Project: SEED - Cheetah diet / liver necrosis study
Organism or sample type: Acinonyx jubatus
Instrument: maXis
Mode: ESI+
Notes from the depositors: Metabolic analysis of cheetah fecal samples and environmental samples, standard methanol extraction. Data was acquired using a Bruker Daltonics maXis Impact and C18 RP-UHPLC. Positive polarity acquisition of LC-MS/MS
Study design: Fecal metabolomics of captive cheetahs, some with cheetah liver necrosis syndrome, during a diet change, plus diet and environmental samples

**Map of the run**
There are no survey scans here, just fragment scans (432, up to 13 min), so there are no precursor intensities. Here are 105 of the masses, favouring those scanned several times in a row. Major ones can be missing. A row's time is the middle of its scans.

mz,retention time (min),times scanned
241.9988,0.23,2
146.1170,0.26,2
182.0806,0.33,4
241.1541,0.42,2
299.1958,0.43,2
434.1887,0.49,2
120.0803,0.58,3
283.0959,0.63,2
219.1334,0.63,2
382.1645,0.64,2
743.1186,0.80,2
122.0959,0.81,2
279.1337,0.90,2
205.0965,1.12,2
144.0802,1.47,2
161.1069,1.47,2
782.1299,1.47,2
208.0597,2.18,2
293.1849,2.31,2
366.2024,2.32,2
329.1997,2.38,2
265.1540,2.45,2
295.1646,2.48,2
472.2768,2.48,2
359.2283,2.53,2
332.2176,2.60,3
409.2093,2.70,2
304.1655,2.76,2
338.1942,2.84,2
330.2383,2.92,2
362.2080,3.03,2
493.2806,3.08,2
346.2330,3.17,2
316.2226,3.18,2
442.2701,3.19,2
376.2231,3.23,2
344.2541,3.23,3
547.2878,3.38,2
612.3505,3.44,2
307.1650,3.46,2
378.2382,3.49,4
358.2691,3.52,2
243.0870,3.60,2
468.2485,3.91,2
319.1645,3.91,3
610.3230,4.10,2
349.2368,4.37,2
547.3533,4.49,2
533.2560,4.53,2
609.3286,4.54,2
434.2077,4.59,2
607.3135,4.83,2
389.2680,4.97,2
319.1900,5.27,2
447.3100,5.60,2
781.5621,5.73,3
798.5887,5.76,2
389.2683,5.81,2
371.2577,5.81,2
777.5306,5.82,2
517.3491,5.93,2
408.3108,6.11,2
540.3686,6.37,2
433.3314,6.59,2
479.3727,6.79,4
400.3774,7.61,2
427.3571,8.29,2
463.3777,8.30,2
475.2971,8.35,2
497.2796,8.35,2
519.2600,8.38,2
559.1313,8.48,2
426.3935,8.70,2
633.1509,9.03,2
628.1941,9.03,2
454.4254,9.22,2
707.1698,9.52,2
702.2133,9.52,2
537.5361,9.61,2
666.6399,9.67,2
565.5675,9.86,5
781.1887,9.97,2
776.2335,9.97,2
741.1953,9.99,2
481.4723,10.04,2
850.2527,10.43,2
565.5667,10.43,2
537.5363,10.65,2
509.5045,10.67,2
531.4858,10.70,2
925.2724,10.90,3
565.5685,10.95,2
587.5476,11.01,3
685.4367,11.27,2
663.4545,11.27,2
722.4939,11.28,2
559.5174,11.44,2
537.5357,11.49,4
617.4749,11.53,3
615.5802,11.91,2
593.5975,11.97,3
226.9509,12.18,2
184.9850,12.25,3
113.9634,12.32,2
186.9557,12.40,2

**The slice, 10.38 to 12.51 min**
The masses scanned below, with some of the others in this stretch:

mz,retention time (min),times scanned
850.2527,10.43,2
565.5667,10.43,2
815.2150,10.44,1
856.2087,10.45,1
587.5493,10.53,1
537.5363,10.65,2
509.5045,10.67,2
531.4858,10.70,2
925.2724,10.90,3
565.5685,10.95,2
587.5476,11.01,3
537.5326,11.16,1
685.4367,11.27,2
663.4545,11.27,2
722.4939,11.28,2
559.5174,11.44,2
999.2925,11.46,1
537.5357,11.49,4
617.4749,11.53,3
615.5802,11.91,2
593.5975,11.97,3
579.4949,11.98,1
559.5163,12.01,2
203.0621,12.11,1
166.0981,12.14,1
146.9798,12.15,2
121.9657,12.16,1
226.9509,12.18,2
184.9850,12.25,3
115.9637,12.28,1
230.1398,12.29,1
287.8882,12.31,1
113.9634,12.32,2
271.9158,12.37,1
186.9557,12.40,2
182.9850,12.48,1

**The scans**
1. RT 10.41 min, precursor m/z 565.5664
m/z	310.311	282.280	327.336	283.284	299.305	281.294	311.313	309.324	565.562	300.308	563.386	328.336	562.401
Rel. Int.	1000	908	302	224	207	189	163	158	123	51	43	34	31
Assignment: [M+H]+ of C36H72N2O2; probably N-[2-(hexadecanoylamino)ethyl]octadecanamide, CCCCCCCCCCCCCCCCCC(=O)NCCNC(=O)CCCCCCCCCCCCCCC or a near isomer. Class: Fatty Acyls.
Assigned peaks:
565.562 C36H73N2O2+ precursor
327.336 C20H43N2O+
310.311 C20H40NO+
309.324 C20H41N2+
299.305 C18H39N2O+
282.280 C18H36NO+
281.294 C18H37N2+

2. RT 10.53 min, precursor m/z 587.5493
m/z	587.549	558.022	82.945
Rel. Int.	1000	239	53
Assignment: Reads as inorganic or metal-containing ion. A better scan would help confirm this.

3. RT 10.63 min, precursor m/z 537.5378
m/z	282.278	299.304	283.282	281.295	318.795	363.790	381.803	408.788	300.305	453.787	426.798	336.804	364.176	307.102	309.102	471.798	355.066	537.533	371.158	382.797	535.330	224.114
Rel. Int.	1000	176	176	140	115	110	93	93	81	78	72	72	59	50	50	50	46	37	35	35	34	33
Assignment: [M+H]+ of C34H68N2O2; a weak lead is N-[2-(hexadecanoylamino)ethyl]hexadecanamide, CCCCCCCCCCCCCCCC(=O)NCCNC(=O)CCCCCCCCCCCCCCC or something close to it. Class: Fatty Acyls.
Assigned peaks:
537.533 C34H69N2O2+ precursor
299.304 C18H39N2O+
282.278 C18H36NO+
281.295 C18H37N2+

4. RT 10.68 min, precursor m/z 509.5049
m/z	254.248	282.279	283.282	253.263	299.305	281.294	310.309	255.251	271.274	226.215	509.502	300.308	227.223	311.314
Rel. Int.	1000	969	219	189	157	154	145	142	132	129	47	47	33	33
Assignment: [M+H]+ of C32H64N2O2; a weak lead is N-[2-(tetradecanoylamino)ethyl]hexadecanamide, CCCCCCCCCCCCCCCC(=O)NCCNC(=O)CCCCCCCCCCCCC or something close to it. Class: Fatty Acyls.
Assigned peaks:
509.502 C32H65N2O2+ precursor
310.309 C20H40NO+
299.305 C18H39N2O+
282.279 C18H36NO+
281.294 C18H37N2+
271.274 C16H35N2O+
254.248 C16H32NO+
253.263 C16H33N2+
226.215 C14H28NO+

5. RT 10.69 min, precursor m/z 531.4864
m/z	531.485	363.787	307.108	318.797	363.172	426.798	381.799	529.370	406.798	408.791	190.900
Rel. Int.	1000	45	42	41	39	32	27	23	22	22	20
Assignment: Appears at about the same time as scan 4, and the two masses fit one molecule, C32H64N2O2, as [M+H]+ there and [M+Na]+ here. The ion is then C32H64N2NaO2+.

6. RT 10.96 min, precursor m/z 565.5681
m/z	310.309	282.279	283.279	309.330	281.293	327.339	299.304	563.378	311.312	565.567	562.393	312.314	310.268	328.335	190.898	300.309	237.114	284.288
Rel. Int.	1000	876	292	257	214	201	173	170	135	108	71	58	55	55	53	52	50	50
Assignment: [M+H]+ of C36H72N2O2; probably N-[2-(hexadecanoylamino)ethyl]octadecanamide, CCCCCCCCCCCCCCCCCC(=O)NCCNC(=O)CCCCCCCCCCCCCCC or a near isomer. Class: Fatty Acyls.
Assigned peaks:
565.567 C36H73N2O2+ precursor
310.309 C20H40NO+
299.304 C18H39N2O+
282.279 C18H36NO+
281.293 C18H37N2+

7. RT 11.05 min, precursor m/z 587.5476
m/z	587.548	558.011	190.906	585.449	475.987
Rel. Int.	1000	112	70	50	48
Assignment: Elutes with scan 6, and together they fit one molecule, C36H72N2O2, as [M+H]+ there and [M+Na]+ here. From this scan alone: Reads as inorganic or metal-containing ion. A better scan would help confirm this.

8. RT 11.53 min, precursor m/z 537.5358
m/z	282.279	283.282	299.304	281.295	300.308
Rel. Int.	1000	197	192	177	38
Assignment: [M+H]+ of C34H68N2O2; a weak lead is N-[2-(hexadecanoylamino)ethyl]hexadecanamide, CCCCCCCCCCCCCCCC(=O)NCCNC(=O)CCCCCCCCCCCCCCC or something close to it. Class: Fatty Acyls.
Assigned peaks:
299.304 C18H39N2O+
282.279 C18H36NO+
281.295 C18H37N2+

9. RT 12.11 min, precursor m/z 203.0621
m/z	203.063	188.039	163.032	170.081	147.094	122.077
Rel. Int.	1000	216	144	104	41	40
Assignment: Ion formula C11H11N2S+; adduct and structure open. A better scan would help confirm this.
Chance of each structure:
1,6-dimethyl-[1,3]thiazolo[3,2-a]benzimidazole, Cc1ccc2c(c1)nc1scc(C)n12 as [M+H]+, p=0.04
1,4-dimethyl-[1,3]thiazolo[3,2-a]benzimidazol-4-ium, Cc1csc2n1c1ccccc1[n+]2C as [M]+, p=0.03
3-methyl-4H-[1,3]thiazino[3,2-a]benzimidazole, CC1=CSc2nc3ccccc3n2C1 as [M+H]+, p=0.03
something else, p=0.90
Assigned peaks:
203.063 C11H11N2S+ precursor
163.032 C8H7N2S+ loss of C3H4

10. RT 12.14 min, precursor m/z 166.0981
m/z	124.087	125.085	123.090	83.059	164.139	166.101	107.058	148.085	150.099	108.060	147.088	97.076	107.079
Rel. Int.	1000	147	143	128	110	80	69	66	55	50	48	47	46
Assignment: Ion C8H12N3O+, likely [M+H]+ of C8H11N3O; structure open. A better scan would help confirm this.
Chance of each structure for C8H11N3O [M+H]+:
N-(2,5-dimethylpyrimidin-4-yl)acetamide, CC(=O)Nc1nc(C)ncc1C (in silico), p=0.08
CC(=O)Nc1cnc(C)nc1C (in silico), p=0.04
CC(=O)Nc1nc(C)cnc1C (in silico), p=0.03
something else, p=0.85
Assigned peaks:
124.087 C6H10N3+ loss of C2H2O
97.076 C5H9N2+ loss of C3H3NO
83.059 C4H7N2+ loss of C4H5NO

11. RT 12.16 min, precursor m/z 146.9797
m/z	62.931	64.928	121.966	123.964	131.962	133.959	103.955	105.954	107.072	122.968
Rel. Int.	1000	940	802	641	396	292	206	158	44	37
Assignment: Reads as inorganic or metal-containing ion.

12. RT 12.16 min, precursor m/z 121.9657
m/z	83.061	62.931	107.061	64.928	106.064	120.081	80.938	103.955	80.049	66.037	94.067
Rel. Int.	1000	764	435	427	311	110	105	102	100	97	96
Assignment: Reads as inorganic or metal-containing ion.

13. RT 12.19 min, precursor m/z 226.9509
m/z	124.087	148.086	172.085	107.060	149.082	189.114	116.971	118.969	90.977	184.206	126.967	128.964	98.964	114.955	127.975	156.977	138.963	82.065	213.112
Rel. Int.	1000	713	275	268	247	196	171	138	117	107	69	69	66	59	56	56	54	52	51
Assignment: Reads as salt cluster ion. A better scan would help confirm this.

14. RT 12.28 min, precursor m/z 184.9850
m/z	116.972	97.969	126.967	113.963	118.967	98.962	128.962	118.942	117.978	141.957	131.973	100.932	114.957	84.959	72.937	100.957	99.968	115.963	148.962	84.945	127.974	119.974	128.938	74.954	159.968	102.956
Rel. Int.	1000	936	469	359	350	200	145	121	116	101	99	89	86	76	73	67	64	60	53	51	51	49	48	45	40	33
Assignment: Reads as inorganic or metal-containing ion.

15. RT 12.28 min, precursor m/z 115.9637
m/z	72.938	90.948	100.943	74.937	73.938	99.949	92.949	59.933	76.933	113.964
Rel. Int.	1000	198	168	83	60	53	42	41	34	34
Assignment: Reads as inorganic or metal-containing ion.

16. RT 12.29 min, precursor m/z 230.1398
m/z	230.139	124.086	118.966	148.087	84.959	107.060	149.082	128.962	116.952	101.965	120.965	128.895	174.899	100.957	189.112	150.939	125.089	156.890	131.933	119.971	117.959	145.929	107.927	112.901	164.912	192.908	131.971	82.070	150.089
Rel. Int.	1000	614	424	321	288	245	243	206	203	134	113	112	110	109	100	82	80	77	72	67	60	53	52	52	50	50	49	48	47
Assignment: Ion formula probably C12H16N5+. A better scan would help confirm this.

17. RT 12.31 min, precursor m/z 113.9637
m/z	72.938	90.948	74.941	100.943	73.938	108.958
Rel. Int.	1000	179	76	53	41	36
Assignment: Reads as inorganic or metal-containing ion.

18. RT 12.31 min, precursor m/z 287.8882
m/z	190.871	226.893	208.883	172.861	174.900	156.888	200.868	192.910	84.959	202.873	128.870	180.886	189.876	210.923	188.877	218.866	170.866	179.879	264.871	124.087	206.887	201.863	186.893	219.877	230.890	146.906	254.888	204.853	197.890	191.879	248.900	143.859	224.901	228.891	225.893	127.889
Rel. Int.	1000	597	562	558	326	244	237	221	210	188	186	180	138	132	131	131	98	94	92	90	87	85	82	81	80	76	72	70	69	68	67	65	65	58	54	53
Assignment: Reads as inorganic or metal-containing ion.

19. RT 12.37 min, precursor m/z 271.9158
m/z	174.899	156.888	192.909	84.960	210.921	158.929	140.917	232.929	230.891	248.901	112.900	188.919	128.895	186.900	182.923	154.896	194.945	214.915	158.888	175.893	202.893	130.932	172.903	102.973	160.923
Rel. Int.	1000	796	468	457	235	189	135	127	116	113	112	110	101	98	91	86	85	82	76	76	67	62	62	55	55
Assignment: Reads as inorganic or metal-containing ion.

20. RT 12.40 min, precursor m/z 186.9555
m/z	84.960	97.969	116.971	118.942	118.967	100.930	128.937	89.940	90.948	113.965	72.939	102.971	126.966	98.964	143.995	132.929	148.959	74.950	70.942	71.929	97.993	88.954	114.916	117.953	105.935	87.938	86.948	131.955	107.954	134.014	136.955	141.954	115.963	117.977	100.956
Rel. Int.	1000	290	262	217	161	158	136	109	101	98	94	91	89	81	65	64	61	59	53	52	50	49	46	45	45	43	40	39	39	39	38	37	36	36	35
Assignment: Reads as inorganic or metal-containing ion.

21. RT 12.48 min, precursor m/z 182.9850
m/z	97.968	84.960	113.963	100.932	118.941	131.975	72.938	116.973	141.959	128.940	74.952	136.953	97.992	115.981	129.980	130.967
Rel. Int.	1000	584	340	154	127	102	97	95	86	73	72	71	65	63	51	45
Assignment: Reads as inorganic or metal-containing ion.

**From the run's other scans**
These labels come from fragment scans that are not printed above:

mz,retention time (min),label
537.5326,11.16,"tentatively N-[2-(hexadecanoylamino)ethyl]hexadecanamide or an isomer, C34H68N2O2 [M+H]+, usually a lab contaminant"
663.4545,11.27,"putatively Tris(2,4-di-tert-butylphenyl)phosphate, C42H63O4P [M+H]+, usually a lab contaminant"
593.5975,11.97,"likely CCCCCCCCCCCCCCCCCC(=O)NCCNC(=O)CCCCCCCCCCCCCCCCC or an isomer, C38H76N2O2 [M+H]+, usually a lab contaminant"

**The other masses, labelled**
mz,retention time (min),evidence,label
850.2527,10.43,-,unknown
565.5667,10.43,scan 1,"likely N-[2-(hexadecanoylamino)ethyl]octadecanamide or an isomer, C36H72N2O2 [M+H]+, usually a lab contaminant"
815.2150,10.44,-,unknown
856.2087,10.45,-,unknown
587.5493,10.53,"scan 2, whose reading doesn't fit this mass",unknown
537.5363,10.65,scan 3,"tentatively N-[2-(hexadecanoylamino)ethyl]hexadecanamide or an isomer, C34H68N2O2 [M+H]+, usually a lab contaminant"
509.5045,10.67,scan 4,"tentatively N-[2-(tetradecanoylamino)ethyl]hexadecanamide or an isomer, C32H64N2O2 [M+H]+, usually a lab contaminant"
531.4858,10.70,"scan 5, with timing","probably [M+Na]+ of the molecule that gives 509.5045 (C32H64N2O2), usually a lab contaminant"
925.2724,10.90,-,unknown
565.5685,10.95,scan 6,"likely N-[2-(hexadecanoylamino)ethyl]octadecanamide or an isomer, C36H72N2O2 [M+H]+, usually a lab contaminant"
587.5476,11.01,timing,"probably [M+Na]+ of the molecule that gives 565.5685 (likely N-[2-(hexadecanoylamino)ethyl]octadecanamide or an isomer), usually a lab contaminant"
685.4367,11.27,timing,"probably [M+Na]+ of the molecule that gives 663.4545 (putatively Tris(2,4-di-tert-butylphenyl)phosphate), usually a lab contaminant"
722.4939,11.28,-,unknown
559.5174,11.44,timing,"probably [M+Na]+ of the molecule that gives 537.5357 (tentatively N-[2-(hexadecanoylamino)ethyl]hexadecanamide or an isomer), usually a lab contaminant"
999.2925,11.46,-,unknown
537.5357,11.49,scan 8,"tentatively N-[2-(hexadecanoylamino)ethyl]hexadecanamide or an isomer, C34H68N2O2 [M+H]+, usually a lab contaminant"
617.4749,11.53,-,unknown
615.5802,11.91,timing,"probably [M+Na]+ of the molecule that gives 593.5975 (C38H76N2O2), usually a lab contaminant"
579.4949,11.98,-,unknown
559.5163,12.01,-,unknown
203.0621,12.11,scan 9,probably C11H11N2S+
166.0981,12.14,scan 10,probably C8H11N3O [M+H]+
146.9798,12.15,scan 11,probably an inorganic or metal-containing ion
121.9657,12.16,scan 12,probably an inorganic or metal-containing ion
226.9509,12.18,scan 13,probably a salt cluster ion
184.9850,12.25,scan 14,probably an inorganic or metal-containing ion
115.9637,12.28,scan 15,probably an inorganic or metal-containing ion
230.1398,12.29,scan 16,tentatively C12H16N5+
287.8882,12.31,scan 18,probably an inorganic or metal-containing ion
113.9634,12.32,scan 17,probably an inorganic or metal-containing ion
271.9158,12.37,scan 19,probably an inorganic or metal-containing ion
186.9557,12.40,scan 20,probably an inorganic or metal-containing ion
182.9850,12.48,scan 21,probably an inorganic or metal-containing ion

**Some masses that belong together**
- At 10.67 min, 2 masses probably come from one molecule, tentatively N-[2-(tetradecanoylamino)ethyl]hexadecanamide or an isomer (C32H64N2O2), usually a lab contaminant: 509.5045 [M+H]+ and 531.4858 [M+Na]+.
- At 10.95 min, 2 masses probably come from one molecule, likely N-[2-(hexadecanoylamino)ethyl]octadecanamide or an isomer (C36H72N2O2), usually a lab contaminant: 565.5685 [M+H]+ and 587.5476 [M+Na]+.
- At 11.27 min, 2 masses probably come from one molecule, putatively Tris(2,4-di-tert-butylphenyl)phosphate (C42H63O4P), usually a lab contaminant: 663.4545 [M+H]+ and 685.4367 [M+Na]+.
- At 11.49 min, 2 masses probably come from one molecule, tentatively N-[2-(hexadecanoylamino)ethyl]hexadecanamide or an isomer (C34H68N2O2), usually a lab contaminant: 537.5357 [M+H]+ and 559.5174 [M+Na]+.
- At 11.97 min, 2 masses probably come from one molecule, likely CCCCCCCCCCCCCCCCCC(=O)NCCNC(=O)CCCCCCCCCCCCCCCCC or an isomer (C38H76N2O2), usually a lab contaminant: 593.5975 [M+H]+ and 615.5802 [M+Na]+.